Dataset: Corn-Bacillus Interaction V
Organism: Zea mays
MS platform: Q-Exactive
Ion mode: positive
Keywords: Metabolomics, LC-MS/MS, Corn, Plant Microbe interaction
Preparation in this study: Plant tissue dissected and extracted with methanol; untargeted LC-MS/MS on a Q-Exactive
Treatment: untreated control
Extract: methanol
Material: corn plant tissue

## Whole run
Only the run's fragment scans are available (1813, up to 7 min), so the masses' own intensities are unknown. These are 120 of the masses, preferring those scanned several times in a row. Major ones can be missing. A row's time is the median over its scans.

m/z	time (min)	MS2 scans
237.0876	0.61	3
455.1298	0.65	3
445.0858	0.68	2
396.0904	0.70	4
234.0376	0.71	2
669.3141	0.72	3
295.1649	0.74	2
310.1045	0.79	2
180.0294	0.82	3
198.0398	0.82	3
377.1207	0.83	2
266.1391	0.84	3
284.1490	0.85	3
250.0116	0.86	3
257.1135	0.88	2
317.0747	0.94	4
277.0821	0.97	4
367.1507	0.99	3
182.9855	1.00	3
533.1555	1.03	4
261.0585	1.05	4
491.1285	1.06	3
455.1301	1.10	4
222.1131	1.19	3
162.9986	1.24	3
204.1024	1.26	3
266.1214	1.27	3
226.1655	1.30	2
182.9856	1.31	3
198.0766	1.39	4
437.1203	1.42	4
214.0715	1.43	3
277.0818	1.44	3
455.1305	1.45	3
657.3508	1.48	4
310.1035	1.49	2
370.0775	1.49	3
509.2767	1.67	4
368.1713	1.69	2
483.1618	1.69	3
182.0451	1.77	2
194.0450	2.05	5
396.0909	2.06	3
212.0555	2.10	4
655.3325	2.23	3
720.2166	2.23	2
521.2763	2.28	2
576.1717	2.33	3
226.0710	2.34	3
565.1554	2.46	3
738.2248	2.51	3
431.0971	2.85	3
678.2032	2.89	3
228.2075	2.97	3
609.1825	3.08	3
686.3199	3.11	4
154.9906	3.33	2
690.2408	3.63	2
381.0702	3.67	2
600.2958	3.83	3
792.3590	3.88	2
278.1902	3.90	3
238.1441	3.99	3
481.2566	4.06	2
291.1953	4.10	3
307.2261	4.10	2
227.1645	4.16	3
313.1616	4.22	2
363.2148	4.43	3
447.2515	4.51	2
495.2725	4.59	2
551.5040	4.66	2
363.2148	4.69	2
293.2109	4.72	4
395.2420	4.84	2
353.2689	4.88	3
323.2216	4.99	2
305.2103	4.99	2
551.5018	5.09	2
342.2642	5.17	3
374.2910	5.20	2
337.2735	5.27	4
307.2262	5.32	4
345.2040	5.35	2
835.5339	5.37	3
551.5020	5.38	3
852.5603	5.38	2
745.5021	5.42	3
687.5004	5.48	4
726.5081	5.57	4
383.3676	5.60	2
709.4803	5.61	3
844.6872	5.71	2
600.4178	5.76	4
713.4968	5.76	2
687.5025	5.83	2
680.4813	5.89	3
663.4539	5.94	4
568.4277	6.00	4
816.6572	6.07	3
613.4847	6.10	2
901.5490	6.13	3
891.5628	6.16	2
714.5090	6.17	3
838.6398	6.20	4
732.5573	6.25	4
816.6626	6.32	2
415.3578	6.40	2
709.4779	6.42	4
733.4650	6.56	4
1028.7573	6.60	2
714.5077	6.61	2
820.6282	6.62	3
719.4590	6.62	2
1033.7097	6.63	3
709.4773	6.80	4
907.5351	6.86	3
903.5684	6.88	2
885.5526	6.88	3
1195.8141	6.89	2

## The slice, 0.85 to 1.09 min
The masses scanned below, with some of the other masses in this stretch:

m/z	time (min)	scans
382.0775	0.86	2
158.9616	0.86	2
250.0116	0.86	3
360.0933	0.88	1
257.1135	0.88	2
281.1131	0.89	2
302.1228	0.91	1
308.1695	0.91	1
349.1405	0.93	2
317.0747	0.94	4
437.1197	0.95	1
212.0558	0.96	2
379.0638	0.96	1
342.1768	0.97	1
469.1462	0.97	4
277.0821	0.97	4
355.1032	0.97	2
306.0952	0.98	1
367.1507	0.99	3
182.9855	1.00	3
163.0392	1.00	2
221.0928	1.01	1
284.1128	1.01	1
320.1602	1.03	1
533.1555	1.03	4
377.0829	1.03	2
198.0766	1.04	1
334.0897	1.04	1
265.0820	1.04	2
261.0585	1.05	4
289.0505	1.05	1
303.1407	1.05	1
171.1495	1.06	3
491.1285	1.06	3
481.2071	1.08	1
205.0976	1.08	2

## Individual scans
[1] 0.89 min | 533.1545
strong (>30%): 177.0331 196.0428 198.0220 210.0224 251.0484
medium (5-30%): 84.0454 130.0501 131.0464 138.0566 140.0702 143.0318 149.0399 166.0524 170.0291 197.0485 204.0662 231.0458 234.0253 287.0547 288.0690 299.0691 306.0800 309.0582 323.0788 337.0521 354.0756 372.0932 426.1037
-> Likely formula C20H28N4O11S ([M+H]+, ion C20H29N4O11S+). Class: Carboxylic acids and derivatives.
Fragment ions: 426.1037 C18H20NO11+ loss of C2H9N3S; 372.0932 C15H18NO10+ loss of C5H11N3OS; 354.0756 C14H16N3O6S+ loss of C6H13NO5; 323.0788 C12H19O8S+; 306.0800 C15H16NO4S+; 299.0691 C12H15N2O5S+; 234.0253 C7H8NO8+; 231.0458 C4H11N2O9+; 210.0224 C9H8NO3S+; 204.0662 C11H10NO3+; 198.0220 C8H8NO3S+; 196.0428 C9H10NO2S+; 170.0291 C3H8NO7+; 143.0318 C4H5N3O3+•; 140.0702 C7H10NO2+; 130.0501 C5H8NO3+; 84.0454 C4H6NO+

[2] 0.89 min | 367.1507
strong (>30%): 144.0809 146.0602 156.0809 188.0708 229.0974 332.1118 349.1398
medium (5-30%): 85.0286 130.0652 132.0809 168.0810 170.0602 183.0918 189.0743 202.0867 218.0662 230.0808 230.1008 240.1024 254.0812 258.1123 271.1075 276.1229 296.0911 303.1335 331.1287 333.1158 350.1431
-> Tentative: 1-beta-D-Glucopyranosyl-L-tryptophan (C17H22N2O7, [M+H]+), NC(Cc1cn(C2OC(CO)C(O)C(O)C2O)c2ccccc12)C(=O)O, or a close isomer. Compound class: Nucleoside and nucleotide analogues.
Fragment ions: 332.1118 C17H18NO6+ loss of H2O + NH3; 303.1335 C16H19N2O4+ loss of CH2O2 + H2O; 276.1229 C15H18NO4+ loss of C2H5NO3; 258.1123 C15H16NO3+ loss of C2H7NO4; 240.1024 C15H14NO2+; 230.0808 C13H12NO3+ loss of C4H11NO4; 229.0974 C13H13N2O2+ loss of C4H10O5; 218.0662 C8H12NO6+ loss of C9H11NO; 202.0867 C12H12NO2+ loss of C5H11NO5; 188.0708 C11H10NO2+ loss of C6H13NO5; 183.0918 C12H11N2+ loss of C5H12O7; 170.0602 C11H8NO+ loss of C6H15NO6; 168.0810 C12H10N+ loss of C5H13NO7; 156.0809 C11H10N+; 146.0602 C9H8NO+; 144.0809 C10H10N+; 132.0809 C9H10N+; 130.0652 C9H8N+; 85.0286 C4H5O2+

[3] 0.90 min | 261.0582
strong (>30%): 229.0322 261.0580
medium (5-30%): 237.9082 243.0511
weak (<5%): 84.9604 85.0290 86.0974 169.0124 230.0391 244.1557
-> Losses from the precursor: CH4O to 229.0322.

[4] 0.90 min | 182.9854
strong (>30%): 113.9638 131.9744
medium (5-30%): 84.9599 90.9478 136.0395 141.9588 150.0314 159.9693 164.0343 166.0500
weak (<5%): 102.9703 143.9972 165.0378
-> Likely inorganic or metal-containing ion.

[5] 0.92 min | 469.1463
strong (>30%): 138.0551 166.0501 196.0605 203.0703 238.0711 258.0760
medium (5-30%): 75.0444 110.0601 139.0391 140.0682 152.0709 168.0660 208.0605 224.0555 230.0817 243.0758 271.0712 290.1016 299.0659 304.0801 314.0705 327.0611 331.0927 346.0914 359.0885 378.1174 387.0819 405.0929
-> Low-mass fragments fit 168.0660 C8H10NO3+, 152.0709 C8H10NO2+, 75.0444 C3H7O2+. Tentative formulas, best first: C20H25N2O11+ 0.39.

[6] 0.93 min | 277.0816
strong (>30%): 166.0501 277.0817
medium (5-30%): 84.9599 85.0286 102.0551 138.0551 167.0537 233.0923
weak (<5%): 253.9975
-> Tentative formulas, best first: C13H13N2O5+ 0.56. Top candidate: [M+H]+ of C13H12N2O5. If C13H13N2O5+: assigned product ions: 233.0923 C12H13N2O3+, 166.0501 C8H8NO3+, 138.0551 C7H8NO2+, 102.0551 C4H8NO2+, 85.0286 C4H5O2+.

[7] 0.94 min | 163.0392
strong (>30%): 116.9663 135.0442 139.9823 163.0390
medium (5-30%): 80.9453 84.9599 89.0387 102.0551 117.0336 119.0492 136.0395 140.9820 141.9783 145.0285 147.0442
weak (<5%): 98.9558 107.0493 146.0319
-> Tentative composition C9H7O3+. Some main peaks are unassigned, so the spectrum may be mixed.

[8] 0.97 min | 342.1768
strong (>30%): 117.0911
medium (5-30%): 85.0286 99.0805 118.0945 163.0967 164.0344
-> Likely formula C13H24O9 ([M+NH4]+, ion C13H28NO9+). Class: Fatty Acyls.
Fragment ions: 164.0344 C8H6NO3+; 163.0967 C7H15O4+ loss of C6H13NO5; 117.0911 C6H13O2+; 99.0805 C6H11O+; 85.0286 C4H5O2+

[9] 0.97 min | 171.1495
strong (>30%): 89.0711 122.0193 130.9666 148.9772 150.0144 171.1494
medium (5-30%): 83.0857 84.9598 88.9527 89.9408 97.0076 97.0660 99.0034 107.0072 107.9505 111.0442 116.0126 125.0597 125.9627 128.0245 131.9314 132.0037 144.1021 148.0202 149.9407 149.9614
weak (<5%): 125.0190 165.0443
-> Tentative composition C9H19N2O+. This scan alone may not settle the call. Some main peaks are unassigned, so the spectrum may be mixed.

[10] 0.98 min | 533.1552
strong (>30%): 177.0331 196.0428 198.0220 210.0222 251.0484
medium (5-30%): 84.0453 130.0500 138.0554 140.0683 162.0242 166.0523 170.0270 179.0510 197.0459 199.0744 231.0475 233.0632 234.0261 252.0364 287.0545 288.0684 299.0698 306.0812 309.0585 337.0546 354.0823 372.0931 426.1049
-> Likely formula C20H28N4O11S ([M+H]+, ion C20H29N4O11S+). Class: Carboxylic acids and derivatives.
Fragment ions: 372.0931 C15H18NO10+ loss of C5H11N3OS; 299.0698 C12H15N2O5S+; 252.0364 C7H10NO9+; 233.0632 C13H13O2S+; 231.0475 C13H11O2S+; 210.0222 C9H8NO3S+; 199.0744 C5H15N2O4S+; 198.0220 C8H8NO3S+; 196.0428 C9H10NO2S+; 179.0510 C8H9N3S+•; 170.0270 C7H8NO2S+; 138.0554 C7H8NO2+; 130.0500 C5H8NO3+; 84.0453 C4H6NO+

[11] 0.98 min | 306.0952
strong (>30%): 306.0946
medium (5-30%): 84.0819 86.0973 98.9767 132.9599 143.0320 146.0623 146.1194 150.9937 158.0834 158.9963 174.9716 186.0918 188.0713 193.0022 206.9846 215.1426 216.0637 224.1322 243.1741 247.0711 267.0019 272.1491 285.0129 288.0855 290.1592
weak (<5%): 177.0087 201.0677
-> Losses from the precursor: H2O to 288.0855. Low-mass fragments fit 86.0973 C5H12N+. Often a marker: 86.0973 (leucine or isoleucine immonium); isomers are possible.

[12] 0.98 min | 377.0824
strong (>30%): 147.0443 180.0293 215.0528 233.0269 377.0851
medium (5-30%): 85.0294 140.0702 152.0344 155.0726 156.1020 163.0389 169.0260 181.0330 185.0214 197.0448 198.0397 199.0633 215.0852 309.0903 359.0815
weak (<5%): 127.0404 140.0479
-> Tentative composition C16H18NaO9+.
Fragment ions: 377.0851 C16H18NaO9+ precursor; 233.0269 C6H10NaO8+ loss of C10H8O; 215.0528 C7H12NaO6+ loss of C9H6O3; 197.0448 C9H9O5+ loss of C7H9NaO4; 185.0214 C9H6NaO3+ loss of C7H12O6; 169.0260 C9H6NaO2+; 163.0389 C9H7O3+; 147.0443 C9H7O2+; 85.0294 C4H5O2+

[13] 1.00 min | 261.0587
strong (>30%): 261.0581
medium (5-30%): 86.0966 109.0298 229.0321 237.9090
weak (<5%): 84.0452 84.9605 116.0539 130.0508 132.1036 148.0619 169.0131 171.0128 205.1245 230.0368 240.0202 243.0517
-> Losses from the precursor: CH4O to 229.0321.

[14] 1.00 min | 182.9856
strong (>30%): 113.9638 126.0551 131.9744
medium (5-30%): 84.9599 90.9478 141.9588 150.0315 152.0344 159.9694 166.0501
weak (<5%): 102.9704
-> Likely inorganic or metal-containing ion.

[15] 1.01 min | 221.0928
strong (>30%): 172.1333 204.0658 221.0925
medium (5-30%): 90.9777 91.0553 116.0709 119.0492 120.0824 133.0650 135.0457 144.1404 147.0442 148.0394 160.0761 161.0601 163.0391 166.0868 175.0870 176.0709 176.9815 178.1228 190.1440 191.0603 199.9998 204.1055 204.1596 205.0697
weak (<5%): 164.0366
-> Tentative composition C11H13N2O3+.
Chance of each structure for C11H12N2O3 [M+H]+: 5-hydroxy-l-tryptophan, NC(Cc1c[nH]c2ccc(O)cc12)C(=O)O (22%); not listed (78%)
Fragment ions: 221.0925 C11H13N2O3+ precursor; 204.0658 C11H10NO3+ loss of NH3; 176.0709 C10H10NO2+ loss of CH3NO; 175.0870 C10H11N2O+ loss of CH2O2; 166.0868 C9H12NO2+ loss of C2HNO; 163.0391 C9H7O3+ loss of C2H6N2; 161.0601 C10H9O2+ loss of CH4N2O; 160.0761 C10H10NO+ loss of CH3NO2; 148.0394 C8H6NO2+ loss of C3H7NO; 147.0442 C9H7O2+ loss of C2H6N2O; 133.0650 C9H9O+ loss of C2H4N2O2; 119.0492 C8H7O+ loss of C3H6N2O2; 116.0709 C5H10NO2+ loss of C6H3NO; 91.0553 C7H7+ loss of C4H6N2O3

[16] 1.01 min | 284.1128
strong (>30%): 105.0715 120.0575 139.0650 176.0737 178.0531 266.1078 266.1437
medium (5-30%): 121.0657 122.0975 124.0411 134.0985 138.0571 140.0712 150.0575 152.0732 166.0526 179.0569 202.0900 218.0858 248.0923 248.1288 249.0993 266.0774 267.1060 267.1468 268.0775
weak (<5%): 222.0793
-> Losses from the precursor: 2 H2O to 248.0923. Low-mass fragments fit 121.0657 C8H9O+.

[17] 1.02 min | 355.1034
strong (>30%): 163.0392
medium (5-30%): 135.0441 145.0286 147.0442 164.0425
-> Putatively Chlorogenic Acid (C16H18O9, [M+H]+): c1(O)ccc(C=CC(=O)OC2CC(O)(C(=O)O)CC(O)C2O)cc1O Ambiguous: Cryptochlorogenic acid (O=C(C=Cc1ccc(O)c(O)c1)OC1C(O)CC(O)(C(=O)O)CC1O) fits too. Belongs to Organic oxygen compounds / Organooxygen compounds.
Fragment ions: 163.0392 C9H7O3+ loss of C7H12O6; 145.0286 C9H5O2+; 135.0441 C8H7O2+

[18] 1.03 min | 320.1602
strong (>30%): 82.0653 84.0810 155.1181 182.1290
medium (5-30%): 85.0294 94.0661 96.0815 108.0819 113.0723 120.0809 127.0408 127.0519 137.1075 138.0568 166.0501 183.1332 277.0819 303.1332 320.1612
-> Level 4: C16H22N3O4+.
Fragment ions: 320.1612 C16H22N3O4+ precursor; 303.1332 C16H19N2O4+ loss of NH3; 182.1290 C9H16N3O+ loss of C7H6O3; 166.0501 C8H8NO3+ loss of C8H14N2O; 155.1181 C8H15N2O+ loss of C8H7NO3; 137.1075 C8H13N2+ loss of C8H9NO4; 120.0809 C8H10N+; 96.0815 C6H10N+; 94.0661 C6H8N+; 85.0294 C4H5O2+; 84.0810 C5H10N+; 82.0653 C5H8N+

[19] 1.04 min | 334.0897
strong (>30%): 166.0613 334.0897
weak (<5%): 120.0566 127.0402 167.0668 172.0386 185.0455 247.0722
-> Tentative composition C14H17NNaO7+. This ion alone may not settle the call.

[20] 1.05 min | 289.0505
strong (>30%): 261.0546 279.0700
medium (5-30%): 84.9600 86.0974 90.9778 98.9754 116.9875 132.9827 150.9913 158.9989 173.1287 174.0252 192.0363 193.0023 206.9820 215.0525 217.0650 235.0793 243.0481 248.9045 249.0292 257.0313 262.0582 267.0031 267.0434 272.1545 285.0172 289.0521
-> Probably not a sample metabolite as such: iron adduct ion, FeC12H18O3Na+.

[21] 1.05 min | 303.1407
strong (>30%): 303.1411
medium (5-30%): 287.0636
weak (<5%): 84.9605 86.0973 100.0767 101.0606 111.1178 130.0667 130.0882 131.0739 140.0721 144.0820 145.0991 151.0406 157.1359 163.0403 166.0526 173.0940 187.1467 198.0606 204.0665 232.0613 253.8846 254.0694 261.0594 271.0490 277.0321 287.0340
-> Low-mass fragments fit 111.1178 C8H15+, 101.0606 C5H9O2+, 100.0767 C5H10NO+, 86.0973 C5H12N+. Often a marker: 86.0973 (leucine or isoleucine immonium); isomers are possible.

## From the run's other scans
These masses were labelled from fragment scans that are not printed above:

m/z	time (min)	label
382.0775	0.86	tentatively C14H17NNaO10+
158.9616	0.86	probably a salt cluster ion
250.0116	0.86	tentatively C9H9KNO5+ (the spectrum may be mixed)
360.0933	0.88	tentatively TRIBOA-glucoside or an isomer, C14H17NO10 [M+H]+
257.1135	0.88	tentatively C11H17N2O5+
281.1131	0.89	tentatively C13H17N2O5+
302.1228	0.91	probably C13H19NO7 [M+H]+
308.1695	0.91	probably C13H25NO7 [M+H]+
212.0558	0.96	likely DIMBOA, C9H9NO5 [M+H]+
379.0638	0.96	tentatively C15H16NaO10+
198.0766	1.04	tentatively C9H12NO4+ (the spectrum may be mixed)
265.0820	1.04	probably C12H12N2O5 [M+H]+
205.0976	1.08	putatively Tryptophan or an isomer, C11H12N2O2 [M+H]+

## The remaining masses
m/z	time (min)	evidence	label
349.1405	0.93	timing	probably [M+H-H2O]+ of the molecule that gives 367.1507 (tentatively 1-beta-D-Glucopyranosyl-L-tryptophan or an isomer)
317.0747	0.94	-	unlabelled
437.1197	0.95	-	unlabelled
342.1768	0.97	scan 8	probably C13H24O9 [M+NH4]+
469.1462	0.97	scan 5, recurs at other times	unlabelled (perhaps background, or a peak's tail)
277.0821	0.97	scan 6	unlabelled
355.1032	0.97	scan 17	putatively Chlorogenic Acid or an isomer, C16H18O9 [M+H]+
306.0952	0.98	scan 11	unlabelled
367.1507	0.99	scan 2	tentatively 1-beta-D-Glucopyranosyl-L-tryptophan or an isomer, C17H22N2O7 [M+H]+
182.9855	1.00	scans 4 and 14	probably an inorganic or metal-containing ion
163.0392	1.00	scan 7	tentatively C9H7O3+ (the spectrum may be mixed)
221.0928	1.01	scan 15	tentatively C11H13N2O3+
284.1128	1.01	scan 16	unlabelled
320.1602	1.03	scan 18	C16H22N3O4+
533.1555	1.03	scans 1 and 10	probably C20H28N4O11S [M+H]+
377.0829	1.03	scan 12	tentatively C16H18NaO9+
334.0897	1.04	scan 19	tentatively C14H17NNaO7+
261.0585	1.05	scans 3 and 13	unlabelled
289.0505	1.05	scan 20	probably an iron adduct ion
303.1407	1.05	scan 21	unlabelled
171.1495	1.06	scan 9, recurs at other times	tentatively C9H19N2O+ (the spectrum may be mixed) (perhaps background, or a peak's tail)
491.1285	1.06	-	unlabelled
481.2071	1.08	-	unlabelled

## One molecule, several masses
- At 0.99 min, 2 masses probably come from one molecule, tentatively 1-beta-D-Glucopyranosyl-L-tryptophan or an isomer (C17H22N2O7): 367.1507 [M+H]+ and 349.1405 [M+H-H2O]+.